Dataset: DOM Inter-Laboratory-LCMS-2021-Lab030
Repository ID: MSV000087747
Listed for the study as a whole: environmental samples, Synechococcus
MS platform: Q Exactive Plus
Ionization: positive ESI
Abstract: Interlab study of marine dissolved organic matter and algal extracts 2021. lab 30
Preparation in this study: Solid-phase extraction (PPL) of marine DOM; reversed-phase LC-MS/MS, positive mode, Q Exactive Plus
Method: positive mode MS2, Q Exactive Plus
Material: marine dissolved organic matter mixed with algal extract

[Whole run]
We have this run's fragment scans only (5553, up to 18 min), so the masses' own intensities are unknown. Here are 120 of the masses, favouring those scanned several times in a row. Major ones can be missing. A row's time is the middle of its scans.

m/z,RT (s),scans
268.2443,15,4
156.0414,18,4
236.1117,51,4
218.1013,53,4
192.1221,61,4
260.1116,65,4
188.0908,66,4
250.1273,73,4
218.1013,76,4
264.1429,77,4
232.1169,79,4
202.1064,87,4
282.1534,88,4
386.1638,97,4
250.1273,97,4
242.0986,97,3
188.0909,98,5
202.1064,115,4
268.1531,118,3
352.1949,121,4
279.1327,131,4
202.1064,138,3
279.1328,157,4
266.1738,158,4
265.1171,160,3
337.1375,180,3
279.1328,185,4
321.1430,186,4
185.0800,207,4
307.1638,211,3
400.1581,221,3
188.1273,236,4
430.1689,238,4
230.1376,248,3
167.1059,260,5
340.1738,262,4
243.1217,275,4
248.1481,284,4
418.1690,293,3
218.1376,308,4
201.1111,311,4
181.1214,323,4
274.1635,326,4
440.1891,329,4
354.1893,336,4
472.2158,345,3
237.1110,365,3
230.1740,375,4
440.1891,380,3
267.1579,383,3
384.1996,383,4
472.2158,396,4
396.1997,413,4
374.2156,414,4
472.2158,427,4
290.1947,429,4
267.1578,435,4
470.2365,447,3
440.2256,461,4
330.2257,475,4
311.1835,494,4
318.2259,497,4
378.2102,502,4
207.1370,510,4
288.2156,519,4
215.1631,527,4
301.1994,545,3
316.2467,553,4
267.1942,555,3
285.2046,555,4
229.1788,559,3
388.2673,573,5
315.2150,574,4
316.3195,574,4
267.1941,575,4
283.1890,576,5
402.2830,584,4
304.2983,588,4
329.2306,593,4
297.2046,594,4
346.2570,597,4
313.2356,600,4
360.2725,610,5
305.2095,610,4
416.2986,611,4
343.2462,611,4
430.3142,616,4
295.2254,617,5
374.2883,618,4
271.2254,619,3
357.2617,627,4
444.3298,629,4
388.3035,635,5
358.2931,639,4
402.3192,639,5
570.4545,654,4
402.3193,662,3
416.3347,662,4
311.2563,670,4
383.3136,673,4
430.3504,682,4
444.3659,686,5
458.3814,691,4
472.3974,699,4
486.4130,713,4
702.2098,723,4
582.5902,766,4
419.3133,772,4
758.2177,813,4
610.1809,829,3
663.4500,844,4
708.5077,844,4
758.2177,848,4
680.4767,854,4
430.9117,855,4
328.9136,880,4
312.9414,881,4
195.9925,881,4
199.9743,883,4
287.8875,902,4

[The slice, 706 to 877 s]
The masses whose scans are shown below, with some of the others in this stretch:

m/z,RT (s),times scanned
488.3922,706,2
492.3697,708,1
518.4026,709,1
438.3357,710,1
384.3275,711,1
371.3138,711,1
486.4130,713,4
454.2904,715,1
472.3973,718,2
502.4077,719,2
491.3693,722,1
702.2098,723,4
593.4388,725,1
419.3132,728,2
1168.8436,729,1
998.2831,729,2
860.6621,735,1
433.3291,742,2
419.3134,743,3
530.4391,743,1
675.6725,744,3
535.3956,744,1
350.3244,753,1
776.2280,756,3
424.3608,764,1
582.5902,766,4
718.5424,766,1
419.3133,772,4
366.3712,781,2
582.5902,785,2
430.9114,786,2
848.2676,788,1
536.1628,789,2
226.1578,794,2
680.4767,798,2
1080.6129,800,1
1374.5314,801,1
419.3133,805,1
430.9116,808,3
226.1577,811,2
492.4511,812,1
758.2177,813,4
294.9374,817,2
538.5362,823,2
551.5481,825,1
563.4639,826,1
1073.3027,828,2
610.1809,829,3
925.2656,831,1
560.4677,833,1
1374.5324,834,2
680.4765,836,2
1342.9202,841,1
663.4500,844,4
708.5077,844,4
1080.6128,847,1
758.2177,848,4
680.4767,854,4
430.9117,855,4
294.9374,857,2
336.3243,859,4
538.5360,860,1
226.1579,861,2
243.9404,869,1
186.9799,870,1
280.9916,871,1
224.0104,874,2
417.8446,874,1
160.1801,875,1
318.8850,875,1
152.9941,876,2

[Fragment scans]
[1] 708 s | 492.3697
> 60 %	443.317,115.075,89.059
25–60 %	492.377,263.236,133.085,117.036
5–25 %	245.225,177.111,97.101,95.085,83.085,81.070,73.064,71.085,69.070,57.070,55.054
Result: Low-mass fragments fit 133.085 C6H13O3+, 115.075 C6H11O2+, 97.101 C7H13+, 95.085 C7H11+, 89.059 C4H9O2+, 83.085 C6H11+, 81.070 C6H9+, 73.064 C4H9O+, 71.085 C5H11+, 69.070 C5H9+, 57.070 C4H9+, 55.054 C4H7+. Possible markers: 133.085 (polyethylene glycol unit), 89.059 (polyethylene glycol unit).

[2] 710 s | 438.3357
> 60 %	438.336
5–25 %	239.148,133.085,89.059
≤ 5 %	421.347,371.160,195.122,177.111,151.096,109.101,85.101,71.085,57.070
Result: Low-mass fragments fit 133.085 C6H13O3+, 89.059 C4H9O2+, 85.101 C6H13+, 71.085 C5H11+, 57.070 C4H9+. Possible markers: 133.085 (polyethylene glycol unit), 89.059 (polyethylene glycol unit).

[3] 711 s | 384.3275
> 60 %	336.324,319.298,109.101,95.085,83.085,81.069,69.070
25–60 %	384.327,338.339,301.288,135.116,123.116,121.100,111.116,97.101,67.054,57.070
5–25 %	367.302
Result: Likely formula C23H45NOS ([M+H]+, ion C23H46NOS+).
Assigned peaks:
- 57.070: C4H9+
- 67.054: C5H7+
- 69.070: C5H9+
- 81.069: C6H9+
- 83.085: C6H11+
- 95.085: C7H11+
- 97.101: C7H13+
- 109.101: C8H13+
- 111.116: C8H15+
- 121.100: C9H13+
- 123.116: C9H15+
- 135.116: C10H15+
- 301.288: C22H37+
- 319.298: C22H39O+
- 336.324: C22H42NO+ (CH4S lost)
- 338.339: C22H44NO+ (CH2S lost)
- 384.327: C23H46NOS+ (precursor)

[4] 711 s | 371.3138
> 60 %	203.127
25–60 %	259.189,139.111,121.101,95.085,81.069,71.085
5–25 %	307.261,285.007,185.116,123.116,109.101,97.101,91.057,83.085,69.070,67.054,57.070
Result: Tentatively 1-O-butyl 10-O-octyl decanedioate, CCCCCCCCOC(=O)CCCCCCCCC(=O)OCCCC or a related isomer (C22H42O4, [M+H]+).
Assigned peaks:
- 57.070: C4H9+
- 67.054: C5H7+
- 69.070: C5H9+
- 71.085: C5H11+
- 81.069: C6H9+
- 83.085: C6H11+
- 95.085: C7H11+
- 97.101: C7H13+
- 109.101: C8H13+
- 121.101: C9H13+
- 123.116: C9H15+
- 139.111: C9H15O+
- 185.116: C10H17O3+
- 203.127: C10H19O4+
- 259.189: C14H27O4+
- 307.261: C20H35O2+

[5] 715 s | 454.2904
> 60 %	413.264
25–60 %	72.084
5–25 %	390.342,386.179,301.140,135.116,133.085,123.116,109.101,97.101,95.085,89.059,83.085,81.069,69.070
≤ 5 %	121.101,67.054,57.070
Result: Best ion formula, uncertain: C21H45NO7P+.
Assigned peaks:
- 57.070: C4H9+
- 67.054: C5H7+
- 69.070: C5H9+
- 81.069: C6H9+
- 83.085: C6H11+
- 89.059: C4H9O2+
- 95.085: C7H11+
- 97.101: C7H13+
- 109.101: C8H13+
- 121.101: C9H13+
- 123.116: C9H15+
- 133.085: C6H13O3+
- 135.116: C10H15+
- 301.140: C11H26O7P+
- 413.264: C19H42O7P+ (C2H3N lost)

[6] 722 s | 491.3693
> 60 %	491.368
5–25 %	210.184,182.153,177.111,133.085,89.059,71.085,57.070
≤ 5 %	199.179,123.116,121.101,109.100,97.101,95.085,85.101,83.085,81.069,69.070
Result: Likely formula C28H52O5 ([M+Na]+, ion C28H52NaO5+). Another ion of the same compound would help confirm this.
Assigned peaks:
- 57.070: C4H9+
- 69.070: C5H9+
- 71.085: C5H11+
- 81.069: C6H9+
- 83.085: C6H11+
- 85.101: C6H13+
- 95.085: C7H11+
- 97.101: C7H13+
- 109.100: C8H13+
- 121.101: C9H13+
- 123.116: C9H15+
- 491.368: C28H52NaO5+ (precursor)

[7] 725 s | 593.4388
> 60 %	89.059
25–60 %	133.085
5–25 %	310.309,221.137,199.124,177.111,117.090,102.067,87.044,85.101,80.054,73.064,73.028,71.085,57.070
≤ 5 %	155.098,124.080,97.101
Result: Low-mass fragments fit 133.085 C6H13O3+, 117.090 C6H13O2+, 89.059 C4H9O2+, 87.044 C4H7O2+, 85.101 C6H13+, 73.064 C4H9O+, 73.028 C3H5O2+, 71.085 C5H11+, 57.070 C4H9+. Possible markers: 133.085 (polyethylene glycol unit), 89.059 (polyethylene glycol unit).

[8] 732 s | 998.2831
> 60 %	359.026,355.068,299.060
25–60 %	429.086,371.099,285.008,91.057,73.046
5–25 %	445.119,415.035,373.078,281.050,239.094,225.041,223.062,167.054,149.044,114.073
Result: Likely siloxane background ion.

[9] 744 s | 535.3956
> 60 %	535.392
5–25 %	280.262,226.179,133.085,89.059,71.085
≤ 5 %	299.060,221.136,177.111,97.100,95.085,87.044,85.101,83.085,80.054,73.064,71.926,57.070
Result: Likely formula C30H56O6 ([M+Na]+, ion C30H56NaO6+). Another ion of the same compound would help confirm this.
Assigned peaks:
- 57.070: C4H9+
- 71.085: C5H11+
- 73.064: C4H9O+
- 83.085: C6H11+
- 85.101: C6H13+
- 87.044: C4H7O2+
- 95.085: C7H11+
- 97.100: C7H13+
- 535.392: C30H56NaO6+ (precursor)

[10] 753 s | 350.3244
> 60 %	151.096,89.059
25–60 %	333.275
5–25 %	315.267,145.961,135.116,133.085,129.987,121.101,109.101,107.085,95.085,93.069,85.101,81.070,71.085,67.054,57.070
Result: Tentatively 2-[2-(2-tridecoxyethoxy)ethoxy]ethanol, CCCCCCCCCCCCCOCCOCCOCCO or a related isomer (C19H40O4, [M+NH4]+).
Possible structures for C19H40O4 [M+NH4]+ (probability):
- 2-[2-(2-tridecoxyethoxy)ethoxy]ethanol, CCCCCCCCCCCCCOCCOCCOCCO (0.32)
- something else (0.68)
Assigned peaks:
- 57.070: C4H9+
- 67.054: C5H7+
- 71.085: C5H11+
- 81.070: C6H9+
- 85.101: C6H13+
- 93.069: C7H9+
- 95.085: C7H11+
- 107.085: C8H11+
- 109.101: C8H13+
- 121.101: C9H13+
- 135.116: C10H15+
- 151.096: C6H15O4+

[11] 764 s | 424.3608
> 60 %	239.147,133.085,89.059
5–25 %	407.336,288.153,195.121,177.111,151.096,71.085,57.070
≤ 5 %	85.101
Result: [M+NH4]+ of C22H46O6; probably Laureth-5, CCCCCCCCCCCCOCCOCCOCCOCCOCCO or a near isomer.
Possible structures for C22H46O6 [M+NH4]+ (probability):
- Laureth-5, CCCCCCCCCCCCOCCOCCOCCOCCOCCO (0.48)
- CCCCCCCCCCC(C)OCCOCCOCCOCCOCCO (0.17)
- CCCCCCCCCC(CC)OCCOCCOCCOCCOCCO (0.09)
- CCCCCCCC(CCCC)OCCOCCOCCOCCOCCO (0.04)
- something else (0.22)
Assigned peaks:
- 57.070: C4H9+
- 71.085: C5H11+
- 85.101: C6H13+
- 151.096: C6H15O4+
- 195.121: C8H19O5+
- 239.147: C10H23O6+
- 407.336: C22H47O6+ (NH3 lost)

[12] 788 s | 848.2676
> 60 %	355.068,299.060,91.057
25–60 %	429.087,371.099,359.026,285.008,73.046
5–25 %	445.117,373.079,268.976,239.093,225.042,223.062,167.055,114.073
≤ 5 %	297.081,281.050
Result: Likely siloxane background ion.

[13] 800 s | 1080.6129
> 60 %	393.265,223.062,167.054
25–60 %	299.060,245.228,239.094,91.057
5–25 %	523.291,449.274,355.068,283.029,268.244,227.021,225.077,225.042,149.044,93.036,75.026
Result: Likely siloxane background ion.

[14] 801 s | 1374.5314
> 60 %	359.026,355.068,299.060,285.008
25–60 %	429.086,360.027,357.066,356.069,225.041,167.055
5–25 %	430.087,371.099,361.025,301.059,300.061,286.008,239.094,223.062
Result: Likely siloxane background ion.

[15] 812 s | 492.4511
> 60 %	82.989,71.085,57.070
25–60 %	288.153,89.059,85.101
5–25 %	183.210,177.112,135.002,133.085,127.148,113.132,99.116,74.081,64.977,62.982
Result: Low-mass fragments fit 133.085 C6H13O3+, 127.148 C9H19+, 113.132 C8H17+, 99.116 C7H15+, 89.059 C4H9O2+, 85.101 C6H13+, 71.085 C5H11+, 57.070 C4H9+. Possible markers: 133.085 (polyethylene glycol unit), 89.059 (polyethylene glycol unit).

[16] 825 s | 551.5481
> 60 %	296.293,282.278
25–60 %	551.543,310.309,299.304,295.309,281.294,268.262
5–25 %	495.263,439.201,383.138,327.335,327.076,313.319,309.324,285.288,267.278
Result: Tentatively N-[2-(hexadecanoylamino)ethyl]heptadecanamide, CCCCCCCCCCCCCCCCC(=O)NCCNC(=O)CCCCCCCCCCCCCCC or a related isomer (C35H70N2O2, [M+H]+).
Assigned peaks:
- 267.278: C17H35N2+
- 268.262: C17H34NO+
- 281.294: C18H37N2+
- 282.278: C18H36NO+
- 285.288: C17H37N2O+
- 295.309: C19H39N2+
- 296.293: C19H38NO+
- 299.304: C18H39N2O+
- 309.324: C20H41N2+
- 310.309: C20H40NO+
- 313.319: C19H41N2O+
- 327.335: C20H43N2O+
- 551.543: C35H71N2O2+ (precursor)

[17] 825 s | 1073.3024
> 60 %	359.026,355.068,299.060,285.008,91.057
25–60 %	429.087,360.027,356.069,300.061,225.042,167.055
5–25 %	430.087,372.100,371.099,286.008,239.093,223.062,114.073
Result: Likely siloxane background ion.

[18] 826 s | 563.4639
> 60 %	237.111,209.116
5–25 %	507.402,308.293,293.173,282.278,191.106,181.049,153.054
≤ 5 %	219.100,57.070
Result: Likely formula C35H62O5 ([M+H]+, ion C35H63O5+).
Assigned peaks:
- 57.070: C4H9+
- 153.054: C8H9O3+
- 181.049: C9H9O4+
- 191.106: C12H15O2+
- 209.116: C12H17O3+
- 219.100: C13H15O3+
- 237.111: C13H17O4+
- 293.173: C17H25O4+
- 507.402: C31H55O5+ (C4H8 lost)

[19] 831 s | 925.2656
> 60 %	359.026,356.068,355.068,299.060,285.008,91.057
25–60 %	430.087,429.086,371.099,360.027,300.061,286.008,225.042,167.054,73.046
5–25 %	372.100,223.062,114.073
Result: Likely siloxane background ion.

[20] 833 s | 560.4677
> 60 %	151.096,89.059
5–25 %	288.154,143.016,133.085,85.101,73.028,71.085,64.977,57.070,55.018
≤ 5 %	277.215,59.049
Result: Low-mass fragments fit 151.096 C6H15O4+, 133.085 C6H13O3+, 89.059 C4H9O2+, 85.101 C6H13+, 73.028 C3H5O2+, 71.085 C5H11+, 57.070 C4H9+, 55.018 C3H3O+. Possible markers: 133.085 (polyethylene glycol unit), 89.059 (polyethylene glycol unit).

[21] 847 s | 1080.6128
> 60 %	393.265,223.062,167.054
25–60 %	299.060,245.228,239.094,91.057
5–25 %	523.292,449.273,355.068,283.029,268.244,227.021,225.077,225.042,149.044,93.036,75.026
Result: Likely siloxane background ion.

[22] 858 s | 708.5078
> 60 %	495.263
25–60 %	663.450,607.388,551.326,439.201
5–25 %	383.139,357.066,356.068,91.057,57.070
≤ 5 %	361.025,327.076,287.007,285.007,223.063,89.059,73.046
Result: Precursor loses C2H7N to 663.450. Low-mass fragments fit 57.070 C4H9+.

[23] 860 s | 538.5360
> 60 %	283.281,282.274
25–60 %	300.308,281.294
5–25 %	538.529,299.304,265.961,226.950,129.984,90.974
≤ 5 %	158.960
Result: Composition C34H69N2O2+; not identified further. What was isolated is the M+1 isotope of that ion.

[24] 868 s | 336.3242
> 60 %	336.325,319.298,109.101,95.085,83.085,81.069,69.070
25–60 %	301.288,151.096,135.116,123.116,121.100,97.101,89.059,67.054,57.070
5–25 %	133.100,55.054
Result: Tentatively the lipid FA 22:2 amide (C22H41NO, [M+H]+).
Assigned peaks:
- 55.054: C4H7+
- 57.070: C4H9+
- 67.054: C5H7+
- 69.070: C5H9+
- 81.069: C6H9+
- 83.085: C6H11+
- 95.085: C7H11+
- 97.101: C7H13+
- 109.101: C8H13+
- 121.100: C9H13+
- 123.116: C9H15+
- 133.100: C10H13+
- 135.116: C10H15+
- 301.288: C22H37+ (H2O + NH3 lost)
- 319.298: C22H39O+ (NH3 lost)
- 336.325: C22H42NO+ (precursor)

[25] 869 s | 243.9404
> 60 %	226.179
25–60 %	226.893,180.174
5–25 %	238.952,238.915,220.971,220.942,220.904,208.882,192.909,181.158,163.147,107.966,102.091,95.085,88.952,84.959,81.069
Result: No annotation.

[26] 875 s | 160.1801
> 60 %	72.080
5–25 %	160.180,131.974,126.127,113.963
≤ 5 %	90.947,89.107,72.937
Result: Composition C8H22N3+; not identified further.
Assigned peaks:
- 72.080: C4H10N+ (C4H12N2 lost)
- 89.107: C4H13N2+ (C4H9N lost)
- 160.180: C8H22N3+ (precursor)

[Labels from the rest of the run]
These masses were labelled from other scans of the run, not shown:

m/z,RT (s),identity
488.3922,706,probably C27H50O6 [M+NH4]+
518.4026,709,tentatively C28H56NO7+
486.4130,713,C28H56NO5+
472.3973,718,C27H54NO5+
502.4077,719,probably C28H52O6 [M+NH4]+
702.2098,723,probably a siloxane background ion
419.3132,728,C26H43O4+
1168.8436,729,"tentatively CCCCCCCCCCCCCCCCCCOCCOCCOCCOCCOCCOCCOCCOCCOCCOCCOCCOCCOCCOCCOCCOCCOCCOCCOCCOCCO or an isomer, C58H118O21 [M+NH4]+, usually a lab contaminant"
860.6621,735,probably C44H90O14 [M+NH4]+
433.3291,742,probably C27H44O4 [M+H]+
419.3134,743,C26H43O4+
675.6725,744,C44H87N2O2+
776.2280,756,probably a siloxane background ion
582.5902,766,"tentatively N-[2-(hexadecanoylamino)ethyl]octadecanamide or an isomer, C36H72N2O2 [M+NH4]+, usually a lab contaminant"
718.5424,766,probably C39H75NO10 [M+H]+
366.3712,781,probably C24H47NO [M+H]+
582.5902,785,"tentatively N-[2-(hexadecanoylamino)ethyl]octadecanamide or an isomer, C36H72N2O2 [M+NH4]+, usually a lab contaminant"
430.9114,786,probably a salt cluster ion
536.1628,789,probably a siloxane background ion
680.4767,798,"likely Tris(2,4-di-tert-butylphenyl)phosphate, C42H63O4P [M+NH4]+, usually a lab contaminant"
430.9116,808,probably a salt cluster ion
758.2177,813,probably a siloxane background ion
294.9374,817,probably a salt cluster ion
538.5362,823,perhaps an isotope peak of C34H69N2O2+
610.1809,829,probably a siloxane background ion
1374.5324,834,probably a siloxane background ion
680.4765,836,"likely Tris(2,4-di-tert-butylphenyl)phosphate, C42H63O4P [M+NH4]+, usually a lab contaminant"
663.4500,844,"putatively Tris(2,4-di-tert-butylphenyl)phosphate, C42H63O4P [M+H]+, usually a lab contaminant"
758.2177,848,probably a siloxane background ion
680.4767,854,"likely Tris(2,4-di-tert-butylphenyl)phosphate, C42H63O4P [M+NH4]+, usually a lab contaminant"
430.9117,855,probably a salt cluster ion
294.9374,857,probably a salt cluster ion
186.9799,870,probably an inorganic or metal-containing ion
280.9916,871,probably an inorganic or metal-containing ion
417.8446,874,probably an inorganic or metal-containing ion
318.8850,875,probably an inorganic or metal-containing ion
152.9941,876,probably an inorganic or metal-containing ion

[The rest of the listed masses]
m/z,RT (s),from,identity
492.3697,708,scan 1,unassigned
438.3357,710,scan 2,unassigned
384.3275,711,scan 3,probably C23H45NOS [M+H]+
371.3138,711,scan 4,"tentatively 1-O-butyl 10-O-octyl decanedioate or an isomer, C22H42O4 [M+H]+"
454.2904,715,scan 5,tentatively C21H45NO7P+
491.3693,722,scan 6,probably C28H52O5 [M+Na]+
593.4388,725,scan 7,unassigned
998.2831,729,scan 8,probably a siloxane background ion
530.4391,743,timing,probably [M+NH4]+ of the molecule that gives 535.3956 (C30H56O6)
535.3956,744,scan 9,probably C30H56O6 [M+Na]+
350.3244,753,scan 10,"tentatively 2-[2-(2-tridecoxyethoxy)ethoxy]ethanol or an isomer, C19H40O4 [M+NH4]+, usually a lab contaminant"
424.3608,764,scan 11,"likely Laureth-5 or an isomer, C22H46O6 [M+NH4]+, usually a lab contaminant"
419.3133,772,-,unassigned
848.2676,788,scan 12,probably a siloxane background ion
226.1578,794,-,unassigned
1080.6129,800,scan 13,probably a siloxane background ion
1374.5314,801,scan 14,probably a siloxane background ion
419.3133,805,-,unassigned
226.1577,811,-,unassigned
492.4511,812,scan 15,unassigned
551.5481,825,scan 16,"tentatively N-[2-(hexadecanoylamino)ethyl]heptadecanamide or an isomer, C35H70N2O2 [M+H]+, usually a lab contaminant"
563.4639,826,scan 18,probably C35H62O5 [M+H]+
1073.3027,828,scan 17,probably a siloxane background ion
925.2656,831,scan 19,probably a siloxane background ion
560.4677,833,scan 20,unassigned
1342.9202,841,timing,"probably [2M+NH4]+ of the molecule that gives 663.4500 (putatively Tris(2,4-di-tert-butylphenyl)phosphate), usually a lab contaminant"
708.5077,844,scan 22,unassigned
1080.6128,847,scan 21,probably a siloxane background ion
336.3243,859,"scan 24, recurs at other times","tentatively FA 22:2 amide, C22H41NO [M+H]+, usually a lab contaminant (perhaps background, or a peak's tail)"
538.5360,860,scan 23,perhaps an isotope peak of C34H69N2O2+
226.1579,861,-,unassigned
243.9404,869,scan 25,unassigned
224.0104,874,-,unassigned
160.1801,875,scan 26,C8H22N3+

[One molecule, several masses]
- At 744 s, 2 masses probably come from one molecule, C30H56O6: 535.3956 [M+Na]+ and 530.4391 [M+NH4]+.
- At 844 s, 2 masses probably come from one molecule, putatively Tris(2,4-di-tert-butylphenyl)phosphate (C42H63O4P), usually a lab contaminant: 663.4500 [M+H]+ and 1342.9202 [2M+NH4]+.